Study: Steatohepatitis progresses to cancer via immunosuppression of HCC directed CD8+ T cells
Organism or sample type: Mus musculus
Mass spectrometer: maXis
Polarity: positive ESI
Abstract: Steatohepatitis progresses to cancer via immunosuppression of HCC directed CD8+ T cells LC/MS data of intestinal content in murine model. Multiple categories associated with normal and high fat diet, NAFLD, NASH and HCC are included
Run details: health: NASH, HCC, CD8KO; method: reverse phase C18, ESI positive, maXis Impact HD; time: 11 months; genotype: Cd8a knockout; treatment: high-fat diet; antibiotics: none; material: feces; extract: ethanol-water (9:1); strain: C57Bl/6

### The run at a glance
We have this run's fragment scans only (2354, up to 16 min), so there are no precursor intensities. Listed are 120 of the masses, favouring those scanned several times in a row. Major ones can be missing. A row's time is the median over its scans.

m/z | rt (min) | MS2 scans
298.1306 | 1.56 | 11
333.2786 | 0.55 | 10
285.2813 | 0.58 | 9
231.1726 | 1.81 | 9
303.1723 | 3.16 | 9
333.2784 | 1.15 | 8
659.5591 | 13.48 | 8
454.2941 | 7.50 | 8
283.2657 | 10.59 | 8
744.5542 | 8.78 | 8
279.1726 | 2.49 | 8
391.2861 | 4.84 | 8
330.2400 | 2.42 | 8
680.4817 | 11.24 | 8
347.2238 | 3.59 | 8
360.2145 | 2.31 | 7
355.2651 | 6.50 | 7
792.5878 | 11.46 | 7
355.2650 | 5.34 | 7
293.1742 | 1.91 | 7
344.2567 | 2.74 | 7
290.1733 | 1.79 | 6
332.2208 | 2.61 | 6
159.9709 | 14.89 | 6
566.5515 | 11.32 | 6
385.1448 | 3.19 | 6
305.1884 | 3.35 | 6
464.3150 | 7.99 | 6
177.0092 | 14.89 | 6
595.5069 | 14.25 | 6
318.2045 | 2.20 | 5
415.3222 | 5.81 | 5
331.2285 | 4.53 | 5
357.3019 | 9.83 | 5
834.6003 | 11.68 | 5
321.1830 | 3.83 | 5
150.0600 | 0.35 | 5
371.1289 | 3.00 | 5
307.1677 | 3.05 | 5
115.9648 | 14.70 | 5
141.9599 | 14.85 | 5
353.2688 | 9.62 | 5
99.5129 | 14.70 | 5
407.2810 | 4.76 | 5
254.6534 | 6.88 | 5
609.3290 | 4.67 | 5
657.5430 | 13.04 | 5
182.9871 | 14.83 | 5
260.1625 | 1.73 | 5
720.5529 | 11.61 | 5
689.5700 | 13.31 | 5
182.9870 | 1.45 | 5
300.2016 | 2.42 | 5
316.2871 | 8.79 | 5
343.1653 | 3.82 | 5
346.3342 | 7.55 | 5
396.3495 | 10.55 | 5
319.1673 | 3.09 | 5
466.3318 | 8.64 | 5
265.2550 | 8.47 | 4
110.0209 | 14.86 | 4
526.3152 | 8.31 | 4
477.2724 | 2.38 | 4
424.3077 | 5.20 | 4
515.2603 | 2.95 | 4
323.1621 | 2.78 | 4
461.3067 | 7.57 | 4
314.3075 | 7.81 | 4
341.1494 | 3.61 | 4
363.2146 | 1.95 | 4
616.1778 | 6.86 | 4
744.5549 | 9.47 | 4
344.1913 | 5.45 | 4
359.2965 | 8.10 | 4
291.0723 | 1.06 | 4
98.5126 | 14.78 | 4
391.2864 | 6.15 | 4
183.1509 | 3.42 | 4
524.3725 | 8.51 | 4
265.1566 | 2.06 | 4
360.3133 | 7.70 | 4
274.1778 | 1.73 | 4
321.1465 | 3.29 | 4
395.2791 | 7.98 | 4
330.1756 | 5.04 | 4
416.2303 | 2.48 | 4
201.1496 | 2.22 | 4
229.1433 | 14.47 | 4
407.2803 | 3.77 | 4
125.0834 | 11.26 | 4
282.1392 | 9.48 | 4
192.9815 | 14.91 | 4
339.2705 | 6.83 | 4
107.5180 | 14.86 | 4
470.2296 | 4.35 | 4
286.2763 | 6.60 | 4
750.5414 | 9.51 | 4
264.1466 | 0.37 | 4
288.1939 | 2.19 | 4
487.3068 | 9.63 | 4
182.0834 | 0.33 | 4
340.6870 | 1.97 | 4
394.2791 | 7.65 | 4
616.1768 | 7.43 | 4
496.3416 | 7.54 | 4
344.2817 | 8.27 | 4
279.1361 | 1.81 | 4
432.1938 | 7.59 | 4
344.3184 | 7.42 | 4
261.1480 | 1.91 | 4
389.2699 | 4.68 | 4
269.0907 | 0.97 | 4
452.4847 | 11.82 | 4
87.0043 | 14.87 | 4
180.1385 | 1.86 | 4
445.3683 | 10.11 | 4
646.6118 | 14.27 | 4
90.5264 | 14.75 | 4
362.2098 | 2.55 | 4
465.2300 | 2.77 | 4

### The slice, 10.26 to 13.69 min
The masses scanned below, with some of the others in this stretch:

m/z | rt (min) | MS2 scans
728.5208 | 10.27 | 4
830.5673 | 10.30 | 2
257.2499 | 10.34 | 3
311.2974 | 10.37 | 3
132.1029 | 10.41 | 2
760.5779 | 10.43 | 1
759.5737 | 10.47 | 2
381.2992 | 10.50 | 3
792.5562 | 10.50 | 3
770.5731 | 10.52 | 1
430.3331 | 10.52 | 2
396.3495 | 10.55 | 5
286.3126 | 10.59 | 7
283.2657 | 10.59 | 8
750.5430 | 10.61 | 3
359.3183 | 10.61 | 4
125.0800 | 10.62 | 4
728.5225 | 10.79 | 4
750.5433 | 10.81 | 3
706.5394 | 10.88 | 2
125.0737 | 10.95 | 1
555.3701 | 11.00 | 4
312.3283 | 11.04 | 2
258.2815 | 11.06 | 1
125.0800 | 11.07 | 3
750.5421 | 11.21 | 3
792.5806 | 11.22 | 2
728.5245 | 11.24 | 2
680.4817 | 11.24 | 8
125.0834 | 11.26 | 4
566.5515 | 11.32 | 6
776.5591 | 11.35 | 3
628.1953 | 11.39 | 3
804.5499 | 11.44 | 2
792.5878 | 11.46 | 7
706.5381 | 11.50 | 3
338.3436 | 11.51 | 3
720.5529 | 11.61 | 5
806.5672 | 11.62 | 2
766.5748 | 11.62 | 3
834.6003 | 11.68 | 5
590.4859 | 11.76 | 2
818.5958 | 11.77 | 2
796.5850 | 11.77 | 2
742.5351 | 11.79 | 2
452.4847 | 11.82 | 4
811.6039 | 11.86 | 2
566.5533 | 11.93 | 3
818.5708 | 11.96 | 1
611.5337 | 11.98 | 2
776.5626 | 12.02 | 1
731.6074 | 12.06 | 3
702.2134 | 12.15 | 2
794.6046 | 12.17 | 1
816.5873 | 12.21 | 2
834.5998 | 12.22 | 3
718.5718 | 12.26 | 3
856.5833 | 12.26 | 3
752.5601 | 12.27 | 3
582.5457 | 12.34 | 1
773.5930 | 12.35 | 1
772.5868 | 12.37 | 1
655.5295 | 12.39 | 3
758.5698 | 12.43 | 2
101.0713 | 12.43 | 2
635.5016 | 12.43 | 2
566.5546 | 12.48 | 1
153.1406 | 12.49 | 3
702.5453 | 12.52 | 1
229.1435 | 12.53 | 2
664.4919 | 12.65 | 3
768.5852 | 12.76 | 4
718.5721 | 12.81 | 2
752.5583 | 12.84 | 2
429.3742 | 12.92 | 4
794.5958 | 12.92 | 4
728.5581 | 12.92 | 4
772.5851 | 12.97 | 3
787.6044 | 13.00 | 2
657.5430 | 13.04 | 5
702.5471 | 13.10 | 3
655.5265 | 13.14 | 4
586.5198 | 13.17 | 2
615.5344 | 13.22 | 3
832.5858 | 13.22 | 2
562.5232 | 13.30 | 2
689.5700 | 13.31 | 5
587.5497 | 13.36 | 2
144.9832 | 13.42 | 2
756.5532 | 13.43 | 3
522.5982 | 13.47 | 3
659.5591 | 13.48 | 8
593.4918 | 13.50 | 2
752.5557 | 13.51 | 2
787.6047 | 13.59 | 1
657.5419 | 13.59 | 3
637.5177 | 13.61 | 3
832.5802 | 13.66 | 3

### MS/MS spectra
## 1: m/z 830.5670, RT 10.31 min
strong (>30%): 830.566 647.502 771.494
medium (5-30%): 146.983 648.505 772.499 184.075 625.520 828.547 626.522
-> Lipid PC 38:5 (C46H82NO8P, [M+Na]+); chains and positions are not fixed.
Peak formulas, by exact mass: 771.494 = C43H73NaO8P+ loss of C3H9N | 830.566 = C46H82NNaO8P+ (precursor)

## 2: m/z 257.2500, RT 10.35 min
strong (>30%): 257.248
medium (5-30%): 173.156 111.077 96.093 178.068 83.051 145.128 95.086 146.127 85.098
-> Ion formula C16H33O2+; adduct and structure open. A better scan would help confirm this.

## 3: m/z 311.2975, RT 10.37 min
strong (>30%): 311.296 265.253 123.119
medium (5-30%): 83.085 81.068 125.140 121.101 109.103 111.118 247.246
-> Ion C20H39O2+, likely [M+H]+ of C20H38O2; structure open.
Peak formulas, by exact mass: 81.068 = C6H9+ | 83.085 = C6H11+ | 111.118 = C8H15+ | 121.101 = C9H13+ | 265.253 = C18H33O+ loss of C2H6O | 311.296 = C20H39O2+ (precursor)

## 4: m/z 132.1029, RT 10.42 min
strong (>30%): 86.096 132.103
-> Tentatively Leucine, CC(C)CC(N)C(=O)O or a related isomer (C6H13NO2, [M+H]+). Class: Carboxylic acids and derivatives.
Peak formulas, by exact mass: 86.096 = C5H12N+ loss of CH2O2 | 132.103 = C6H14NO2+ (precursor)

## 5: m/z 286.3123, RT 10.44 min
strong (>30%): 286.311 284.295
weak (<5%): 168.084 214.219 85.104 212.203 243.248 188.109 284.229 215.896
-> Ion formula C18H40NO+; adduct and structure open. A better scan would help confirm this.

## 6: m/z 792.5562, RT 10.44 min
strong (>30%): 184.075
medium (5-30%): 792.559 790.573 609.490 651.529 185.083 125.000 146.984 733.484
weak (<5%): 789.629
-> Ion formula probably C43H80NNaO8P+. Another ion of the same compound would help confirm this.
Peak formulas, by exact mass: 146.984 = C4H4O4P+ | 651.529 = C41H72NaO4+ loss of C2H8NO4P | 733.484 = C40H71NaO8P+ loss of C3H9N | 792.559 = C43H80NNaO8P+ (precursor)

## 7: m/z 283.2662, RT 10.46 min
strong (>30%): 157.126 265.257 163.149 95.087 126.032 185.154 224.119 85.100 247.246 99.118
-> Ion formula C18H35O2+; adduct and structure open. A better scan would help confirm this. Much of the strong signal is not assigned to this ion.

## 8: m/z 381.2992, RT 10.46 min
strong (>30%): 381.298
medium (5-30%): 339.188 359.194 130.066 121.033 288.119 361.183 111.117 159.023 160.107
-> Ion formula probably C21H42NaO4+. A better scan would help confirm this.

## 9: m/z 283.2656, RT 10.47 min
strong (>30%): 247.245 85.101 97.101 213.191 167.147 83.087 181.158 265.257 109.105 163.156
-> Ion formula probably C18H35O2+. Much of the strong signal is not assigned to this ion.

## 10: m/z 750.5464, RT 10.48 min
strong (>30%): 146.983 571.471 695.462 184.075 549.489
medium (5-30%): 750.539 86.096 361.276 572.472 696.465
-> Ion formula probably C43H77NO7P+. A better scan would help confirm this.
Peak formulas, by exact mass: 86.096 = C5H12N+ | 146.983 = C4H4O4P+ | 184.075 = C12H10NO+ | 361.276 = C23H37O3+ | 549.489 = C35H65O4+ | 571.471 = C37H63O4+ loss of C6H14NO3P | 750.539 = C43H77NO7P+ (precursor)

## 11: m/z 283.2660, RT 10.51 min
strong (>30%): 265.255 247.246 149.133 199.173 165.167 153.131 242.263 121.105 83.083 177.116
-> Ion formula C18H35O2+; adduct and structure open. A better scan would help confirm this. Much of the strong signal is not assigned to this ion.

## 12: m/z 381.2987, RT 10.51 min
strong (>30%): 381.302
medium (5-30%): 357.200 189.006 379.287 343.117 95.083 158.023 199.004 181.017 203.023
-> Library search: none. No formula scored well.

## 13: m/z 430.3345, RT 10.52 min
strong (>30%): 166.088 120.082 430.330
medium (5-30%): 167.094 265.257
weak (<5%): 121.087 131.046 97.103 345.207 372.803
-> Ion C27H44NO3+, likely [M+H]+ of C27H43NO3; structure open. Class: Carboxylic acids and derivatives.
Peak formulas, by exact mass: 120.082 = C8H10N+ | 166.088 = C9H12NO2+ | 430.330 = C27H44NO3+ (precursor)

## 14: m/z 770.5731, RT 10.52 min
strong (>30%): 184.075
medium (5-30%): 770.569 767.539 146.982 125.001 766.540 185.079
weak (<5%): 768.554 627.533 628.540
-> Ion formula C43H81NO8P+; adduct and structure open. Class: Glycerophospholipids.
Peak formulas, by exact mass: 125.001 = C2H6O4P+ | 184.075 = C12H10NO+ | 628.540 = C37H75NO4P+ loss of C6H6O4 | 770.569 = C43H81NO8P+ (precursor)

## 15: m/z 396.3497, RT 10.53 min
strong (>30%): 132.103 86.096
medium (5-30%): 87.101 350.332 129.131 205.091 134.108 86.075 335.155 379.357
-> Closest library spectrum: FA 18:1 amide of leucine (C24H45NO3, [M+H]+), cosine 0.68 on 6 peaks; too weak to name it. Candidate ion formulas, none certain: C24H46NO3+, score 0.77. The first would be C24H45NO3 as [M+H]+. Under C24H46NO3+: fragment formulas: 132.103 C6H14NO2+, 86.096 C5H12N+.

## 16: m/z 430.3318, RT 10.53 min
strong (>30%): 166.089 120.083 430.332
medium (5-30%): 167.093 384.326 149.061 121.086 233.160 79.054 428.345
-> Ion formula C27H44NO3+; adduct and structure open. A better scan would help confirm this. Much of the strong signal is not assigned to this ion.

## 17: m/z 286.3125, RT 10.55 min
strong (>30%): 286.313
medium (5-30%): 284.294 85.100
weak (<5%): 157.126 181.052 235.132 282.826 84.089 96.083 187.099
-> Ion formula probably C18H40NO+. A better scan would help confirm this.

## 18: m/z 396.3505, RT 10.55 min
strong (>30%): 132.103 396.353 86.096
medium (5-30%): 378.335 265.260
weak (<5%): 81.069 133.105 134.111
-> Ion C24H46NO3+, likely [M+H]+ of C24H45NO3; structure open. Class: Carboxylic acids and derivatives.
Peak formulas, by exact mass: 81.069 = C6H9+ | 86.096 = C5H12N+ | 132.103 = C6H14NO2+ | 378.335 = C24H44NO2+ loss of H2O

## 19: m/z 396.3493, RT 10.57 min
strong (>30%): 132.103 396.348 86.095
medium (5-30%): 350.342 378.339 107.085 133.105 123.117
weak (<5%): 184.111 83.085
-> Ion C24H46NO3+, likely [M+H]+ of C24H45NO3; structure open. Class: Carboxylic acids and derivatives.
Peak formulas, by exact mass: 83.085 = C6H11+ | 86.095 = C5H12N+ | 107.085 = C8H11+ | 123.117 = C9H15+ | 132.103 = C6H14NO2+ | 350.342 = C23H44NO+ loss of CH2O2 | 378.339 = C24H44NO2+ loss of H2O | 396.348 = C24H46NO3+ (precursor)

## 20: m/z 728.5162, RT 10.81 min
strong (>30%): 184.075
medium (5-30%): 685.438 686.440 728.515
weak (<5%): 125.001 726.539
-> Ion C40H75NO8P+, likely [M+H]+ of C40H74NO8P; structure open. Class: Glycerophospholipids.
Peak formulas, by exact mass: 125.001 = C2H6O4P+ | 184.075 = C12H10NO+ | 728.515 = C40H75NO8P+ (precursor)

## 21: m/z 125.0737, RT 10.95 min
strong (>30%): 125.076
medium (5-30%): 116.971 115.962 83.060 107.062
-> Reads as inorganic or metal-containing ion.

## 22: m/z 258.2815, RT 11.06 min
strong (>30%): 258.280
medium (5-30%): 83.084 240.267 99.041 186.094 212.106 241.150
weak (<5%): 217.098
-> Ion formula probably C16H36NO+. A better scan would help confirm this.

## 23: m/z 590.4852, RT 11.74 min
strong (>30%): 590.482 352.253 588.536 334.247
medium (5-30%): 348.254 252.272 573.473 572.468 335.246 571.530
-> Ion formula probably C33H68NO5S+.

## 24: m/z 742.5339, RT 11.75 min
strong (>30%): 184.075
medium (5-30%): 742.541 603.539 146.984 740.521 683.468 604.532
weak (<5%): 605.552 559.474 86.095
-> Ion formula C39H78NNaO8P+; adduct and structure open. Class: Glycerophospholipids. Another ion of the same compound would help confirm this.
Peak formulas, by exact mass: 146.984 = C4H4O4P+ | 605.552 = C37H74NaO4+ loss of C2H4NO4P | 683.468 = C36H69NaO8P+ loss of C3H9N | 742.541 = C39H78NNaO8P+ (precursor)

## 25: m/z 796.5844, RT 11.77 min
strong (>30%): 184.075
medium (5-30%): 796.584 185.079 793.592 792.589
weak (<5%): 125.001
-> Ion formula C45H83NO8P+; adduct and structure open. Class: Glycerophospholipids.
Peak formulas, by exact mass: 125.001 = C2H6O4P+ | 184.075 = C12H10NO+ | 796.584 = C45H83NO8P+ (precursor)

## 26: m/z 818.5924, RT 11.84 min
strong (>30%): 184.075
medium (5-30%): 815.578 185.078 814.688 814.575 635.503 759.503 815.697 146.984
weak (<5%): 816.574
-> Likely the lipid PC 36:2;O2 (C44H84NO10P, [M+H]+).
Peak formulas, by exact mass: 146.984 = C4H4O4P+

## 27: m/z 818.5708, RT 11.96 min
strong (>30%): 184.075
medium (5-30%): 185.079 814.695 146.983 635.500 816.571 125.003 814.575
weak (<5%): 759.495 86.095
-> Ion formula probably C47H81NO8P+.
Peak formulas, by exact mass: 86.095 = C5H12N+ | 146.983 = C4H4O4P+ | 759.495 = C44H72O8P+ loss of C3H9N

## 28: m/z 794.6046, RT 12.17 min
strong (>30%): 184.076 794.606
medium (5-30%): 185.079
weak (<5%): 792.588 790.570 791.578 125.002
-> ether phosphatidylcholine; PC O-38:5; C46H84NO7P; [M+H]+.
Peak formulas, by exact mass: 184.076 = C12H10NO+ | 794.606 = C46H85NO7P+ (precursor)

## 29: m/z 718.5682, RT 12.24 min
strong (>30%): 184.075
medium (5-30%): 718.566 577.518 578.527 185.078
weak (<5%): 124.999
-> Ion C40H81NO7P+, likely [M+H]+ of C40H80NO7P; structure open. Class: Glycerophospholipids.
Peak formulas, by exact mass: 124.999 = C2H6O4P+ | 577.518 = C37H69O4+ | 578.527 = C33H73NO4P+ loss of C7H8O3 | 718.566 = C40H81NO7P+ (precursor)

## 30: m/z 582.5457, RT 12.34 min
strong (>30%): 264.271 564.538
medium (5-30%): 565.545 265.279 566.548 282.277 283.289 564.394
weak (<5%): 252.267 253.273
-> Ion C36H72NO4+, likely [M+H]+ of C36H71NO4; structure open. Class: Sphingolipids.
Peak formulas, by exact mass: 252.267 = C17H34N+ | 264.271 = C18H34N+ | 282.277 = C18H36NO+ | 564.538 = C36H70NO3+ loss of H2O

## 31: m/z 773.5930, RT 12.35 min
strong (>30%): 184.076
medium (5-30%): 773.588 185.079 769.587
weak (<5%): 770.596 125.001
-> Ion formula probably C43H83NO8P+.

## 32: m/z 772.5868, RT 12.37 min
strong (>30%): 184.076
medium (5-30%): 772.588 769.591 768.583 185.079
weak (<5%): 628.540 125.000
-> Ion formula C43H83NO8P+; adduct and structure open. Class: Glycerophospholipids.
Peak formulas, by exact mass: 125.000 = C2H6O4P+ | 184.076 = C12H10NO+ | 628.540 = C37H75NO4P+ loss of C6H8O4 | 772.588 = C43H83NO8P+ (precursor)

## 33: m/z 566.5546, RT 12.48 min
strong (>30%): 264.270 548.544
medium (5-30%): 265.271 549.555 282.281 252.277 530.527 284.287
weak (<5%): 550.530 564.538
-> Tentatively the lipid Cer 36:1;O2 (C36H71NO3, [M+H]+).
Peak formulas, by exact mass: 264.270 = C18H34N+ | 282.281 = C18H36NO+ | 530.527 = C36H68NO+ loss of 2 H2O | 548.544 = C36H70NO2+ loss of H2O

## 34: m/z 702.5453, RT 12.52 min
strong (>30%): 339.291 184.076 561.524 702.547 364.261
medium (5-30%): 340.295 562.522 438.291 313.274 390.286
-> Ion formula C39H77NO7P+; adduct and structure open. Class: Glycerophospholipids.
Peak formulas, by exact mass: 184.076 = C12H10NO+ | 313.274 = C19H37O3+ | 339.291 = C21H39O3+ | 561.524 = C37H69O3+ loss of C2H8NO4P | 562.522 = C36H68NO3+ loss of C3H9O4P | 702.547 = C39H77NO7P+ (precursor)

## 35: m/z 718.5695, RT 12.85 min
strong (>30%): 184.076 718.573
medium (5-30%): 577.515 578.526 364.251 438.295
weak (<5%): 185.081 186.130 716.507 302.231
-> Ion C40H81NO7P+, likely [M+H]+ of C40H80NO7P; structure open. Class: Glycerophospholipids.
Peak formulas, by exact mass: 184.076 = C12H10NO+ | 186.130 = C13H16N+ | 364.251 = C21H34NO4+ | 438.295 = C21H45NO6P+ | 578.526 = C33H73NO4P+ loss of C7H8O3 | 718.573 = C40H81NO7P+ (precursor)

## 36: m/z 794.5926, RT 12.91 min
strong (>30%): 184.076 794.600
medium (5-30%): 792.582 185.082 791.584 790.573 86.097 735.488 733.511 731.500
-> Tentatively the lipid PC 34:0;O2 (C42H84NO10P, [M+H]+).
Peak formulas, by exact mass: 86.097 = C5H12N+ | 184.076 = C12H10NO+ | 794.600 = C42H85NO10P+ (precursor)

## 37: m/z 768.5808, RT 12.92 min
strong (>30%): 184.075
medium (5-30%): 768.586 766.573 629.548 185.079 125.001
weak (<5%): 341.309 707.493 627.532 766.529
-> Ion formula probably C44H83NO7P+. A better scan would help confirm this.
Peak formulas, by exact mass: 125.001 = C2H6O4P+ | 184.075 = C12H10NO+ | 768.586 = C44H83NO7P+ (precursor)

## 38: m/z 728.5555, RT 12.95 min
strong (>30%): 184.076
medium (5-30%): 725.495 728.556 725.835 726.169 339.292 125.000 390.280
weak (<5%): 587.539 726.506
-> Ion formula C41H79NO7P+; adduct and structure open. Class: Glycerophospholipids.
Peak formulas, by exact mass: 125.000 = C2H6O4P+ | 184.076 = C12H10NO+ | 587.539 = C39H71O3+ loss of C2H8NO4P | 728.556 = C41H79NO7P+ (precursor)

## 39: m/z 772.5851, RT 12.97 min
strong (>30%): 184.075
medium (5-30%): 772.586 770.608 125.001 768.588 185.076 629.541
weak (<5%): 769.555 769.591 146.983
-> Ion C43H83NO8P+, likely [M+H]+ of C43H82NO8P; structure open. Class: Glycerophospholipids.
Peak formulas, by exact mass: 125.001 = C2H6O4P+ | 772.586 = C43H83NO8P+ (precursor)

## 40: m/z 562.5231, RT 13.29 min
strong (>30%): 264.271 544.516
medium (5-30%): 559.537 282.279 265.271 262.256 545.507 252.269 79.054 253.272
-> Ion C36H68NO3+, likely [M+H]+ of C36H67NO3; structure open.

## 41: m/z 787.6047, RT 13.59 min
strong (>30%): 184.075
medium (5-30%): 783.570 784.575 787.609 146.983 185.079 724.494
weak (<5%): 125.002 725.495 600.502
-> Ion formula probably C44H85NO8P+. Class: Glycerophospholipids. The selected precursor is its M+1 isotope peak.

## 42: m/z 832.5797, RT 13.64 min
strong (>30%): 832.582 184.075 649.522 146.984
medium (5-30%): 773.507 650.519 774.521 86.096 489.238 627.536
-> Ion formula probably C46H84NNaO8P+. Class: Glycerophospholipids.
Peak formulas, by exact mass: 86.096 = C5H12N+ | 146.984 = C4H4O4P+ | 184.075 = C12H10NO+ | 489.238 = C25H39NaO6P+ | 773.507 = C43H75NaO8P+ loss of C3H9N | 832.582 = C46H84NNaO8P+ (precursor)

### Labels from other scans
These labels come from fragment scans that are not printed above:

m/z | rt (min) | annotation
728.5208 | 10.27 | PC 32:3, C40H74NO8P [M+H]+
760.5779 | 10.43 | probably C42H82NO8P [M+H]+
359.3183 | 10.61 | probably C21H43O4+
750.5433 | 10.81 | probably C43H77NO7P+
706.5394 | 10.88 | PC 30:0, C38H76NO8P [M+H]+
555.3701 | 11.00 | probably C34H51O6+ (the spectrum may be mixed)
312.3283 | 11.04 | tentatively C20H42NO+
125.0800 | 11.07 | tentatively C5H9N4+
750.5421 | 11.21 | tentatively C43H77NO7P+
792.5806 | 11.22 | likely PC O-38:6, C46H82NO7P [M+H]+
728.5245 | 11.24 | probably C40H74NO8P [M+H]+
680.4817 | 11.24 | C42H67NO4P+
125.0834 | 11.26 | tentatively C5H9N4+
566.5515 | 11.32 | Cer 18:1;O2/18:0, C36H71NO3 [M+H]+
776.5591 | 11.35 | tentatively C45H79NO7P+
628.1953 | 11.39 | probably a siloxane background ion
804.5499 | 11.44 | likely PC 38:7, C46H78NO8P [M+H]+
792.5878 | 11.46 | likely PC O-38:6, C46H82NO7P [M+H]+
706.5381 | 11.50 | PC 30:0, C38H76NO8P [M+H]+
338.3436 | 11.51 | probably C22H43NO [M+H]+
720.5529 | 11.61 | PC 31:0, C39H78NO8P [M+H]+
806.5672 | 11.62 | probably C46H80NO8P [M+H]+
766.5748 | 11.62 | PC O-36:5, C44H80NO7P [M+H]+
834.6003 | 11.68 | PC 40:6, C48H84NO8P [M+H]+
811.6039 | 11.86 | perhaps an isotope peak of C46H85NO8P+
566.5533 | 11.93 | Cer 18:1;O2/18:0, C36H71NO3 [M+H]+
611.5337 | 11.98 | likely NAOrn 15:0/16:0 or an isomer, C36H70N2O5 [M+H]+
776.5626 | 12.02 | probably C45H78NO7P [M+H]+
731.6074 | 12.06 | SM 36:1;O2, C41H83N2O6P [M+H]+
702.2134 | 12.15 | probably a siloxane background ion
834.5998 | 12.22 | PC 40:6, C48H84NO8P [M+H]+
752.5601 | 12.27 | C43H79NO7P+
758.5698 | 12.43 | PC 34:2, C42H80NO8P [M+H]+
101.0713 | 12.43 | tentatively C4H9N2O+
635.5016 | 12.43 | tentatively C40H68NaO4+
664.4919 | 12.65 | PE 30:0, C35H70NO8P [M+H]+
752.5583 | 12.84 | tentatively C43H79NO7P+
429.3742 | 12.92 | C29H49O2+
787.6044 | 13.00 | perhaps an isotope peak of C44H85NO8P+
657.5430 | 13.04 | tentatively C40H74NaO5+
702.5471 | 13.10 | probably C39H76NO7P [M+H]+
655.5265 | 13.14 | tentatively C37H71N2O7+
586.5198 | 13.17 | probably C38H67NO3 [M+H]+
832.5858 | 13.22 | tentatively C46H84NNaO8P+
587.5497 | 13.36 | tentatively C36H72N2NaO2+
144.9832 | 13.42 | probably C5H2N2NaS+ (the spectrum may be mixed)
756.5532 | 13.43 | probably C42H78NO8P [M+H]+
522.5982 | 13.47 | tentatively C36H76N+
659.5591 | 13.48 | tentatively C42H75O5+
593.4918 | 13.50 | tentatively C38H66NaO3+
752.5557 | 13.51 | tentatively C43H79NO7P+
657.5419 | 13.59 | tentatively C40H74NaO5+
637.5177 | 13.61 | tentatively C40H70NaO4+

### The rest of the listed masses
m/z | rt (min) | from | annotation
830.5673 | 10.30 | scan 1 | PC 38:5, C46H82NO8P [M+Na]+
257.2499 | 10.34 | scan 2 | probably C16H33O2+
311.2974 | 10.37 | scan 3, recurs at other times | probably C20H38O2 [M+H]+ (perhaps background, or a peak's tail)
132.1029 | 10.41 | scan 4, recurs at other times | tentatively Leucine or an isomer, C6H13NO2 [M+H]+ (perhaps background, or a peak's tail)
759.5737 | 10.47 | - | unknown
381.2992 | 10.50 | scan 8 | tentatively C21H42NaO4+
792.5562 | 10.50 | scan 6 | tentatively C43H80NNaO8P+
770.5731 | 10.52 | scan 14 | C43H81NO8P+
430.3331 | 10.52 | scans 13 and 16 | probably C27H43NO3 [M+H]+
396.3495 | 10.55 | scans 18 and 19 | probably C24H45NO3 [M+H]+
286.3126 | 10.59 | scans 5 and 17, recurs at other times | probably C18H40NO+ (perhaps background, or a peak's tail)
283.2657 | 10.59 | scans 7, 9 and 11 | probably C18H35O2+ (the spectrum may be mixed)
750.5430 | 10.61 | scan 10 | tentatively C43H77NO7P+
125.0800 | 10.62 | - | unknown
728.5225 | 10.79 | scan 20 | probably C40H74NO8P [M+H]+
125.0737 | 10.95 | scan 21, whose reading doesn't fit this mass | unknown
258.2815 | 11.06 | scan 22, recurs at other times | tentatively C16H36NO+ (perhaps background, or a peak's tail)
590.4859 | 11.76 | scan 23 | tentatively C33H68NO5S+
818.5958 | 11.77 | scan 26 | likely PC 36:2;O2, C44H84NO10P [M+H]+
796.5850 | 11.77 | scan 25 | C45H83NO8P+
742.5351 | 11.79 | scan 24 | probably C39H78NNaO8P+
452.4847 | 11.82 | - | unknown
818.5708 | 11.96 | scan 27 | tentatively C47H81NO8P+
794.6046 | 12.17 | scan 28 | PC O-38:5, C46H84NO7P [M+H]+
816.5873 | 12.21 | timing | probably [M+Na]+ of the molecule that gives 794.6046 (PC O-38:5)
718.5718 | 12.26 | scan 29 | probably C40H80NO7P [M+H]+
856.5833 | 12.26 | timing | probably [M+Na]+ of the molecule that gives 834.5998 (PC 40:6)
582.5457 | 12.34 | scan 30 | probably C36H71NO4 [M+H]+
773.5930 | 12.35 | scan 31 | perhaps an isotope peak of C43H83NO8P+
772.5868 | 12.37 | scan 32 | C43H83NO8P+
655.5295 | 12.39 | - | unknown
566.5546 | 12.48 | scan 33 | tentatively Cer 36:1;O2, C36H71NO3 [M+H]+
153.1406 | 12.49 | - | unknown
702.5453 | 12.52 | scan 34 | C39H77NO7P+
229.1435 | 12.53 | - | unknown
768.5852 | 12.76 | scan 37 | tentatively C44H83NO7P+
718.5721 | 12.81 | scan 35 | probably C40H80NO7P [M+H]+
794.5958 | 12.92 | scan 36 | tentatively PC 34:0;O2, C42H84NO10P [M+H]+
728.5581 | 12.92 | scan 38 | C41H79NO7P+
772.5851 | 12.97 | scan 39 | probably C43H82NO8P [M+H]+
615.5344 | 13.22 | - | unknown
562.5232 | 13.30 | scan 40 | probably C36H67NO3 [M+H]+
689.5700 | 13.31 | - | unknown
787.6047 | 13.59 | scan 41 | perhaps an isotope peak of C44H85NO8P+
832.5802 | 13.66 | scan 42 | tentatively C46H84NNaO8P+

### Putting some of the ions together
- At 12.17 min, 2 masses probably come from one molecule, PC O-38:5 (C46H84NO7P): 794.6046 [M+H]+ and 816.5873 [M+Na]+.
- At 12.22 min, 2 masses probably come from one molecule, PC 40:6 (C48H84NO8P): 834.5998 [M+H]+ and 856.5833 [M+Na]+.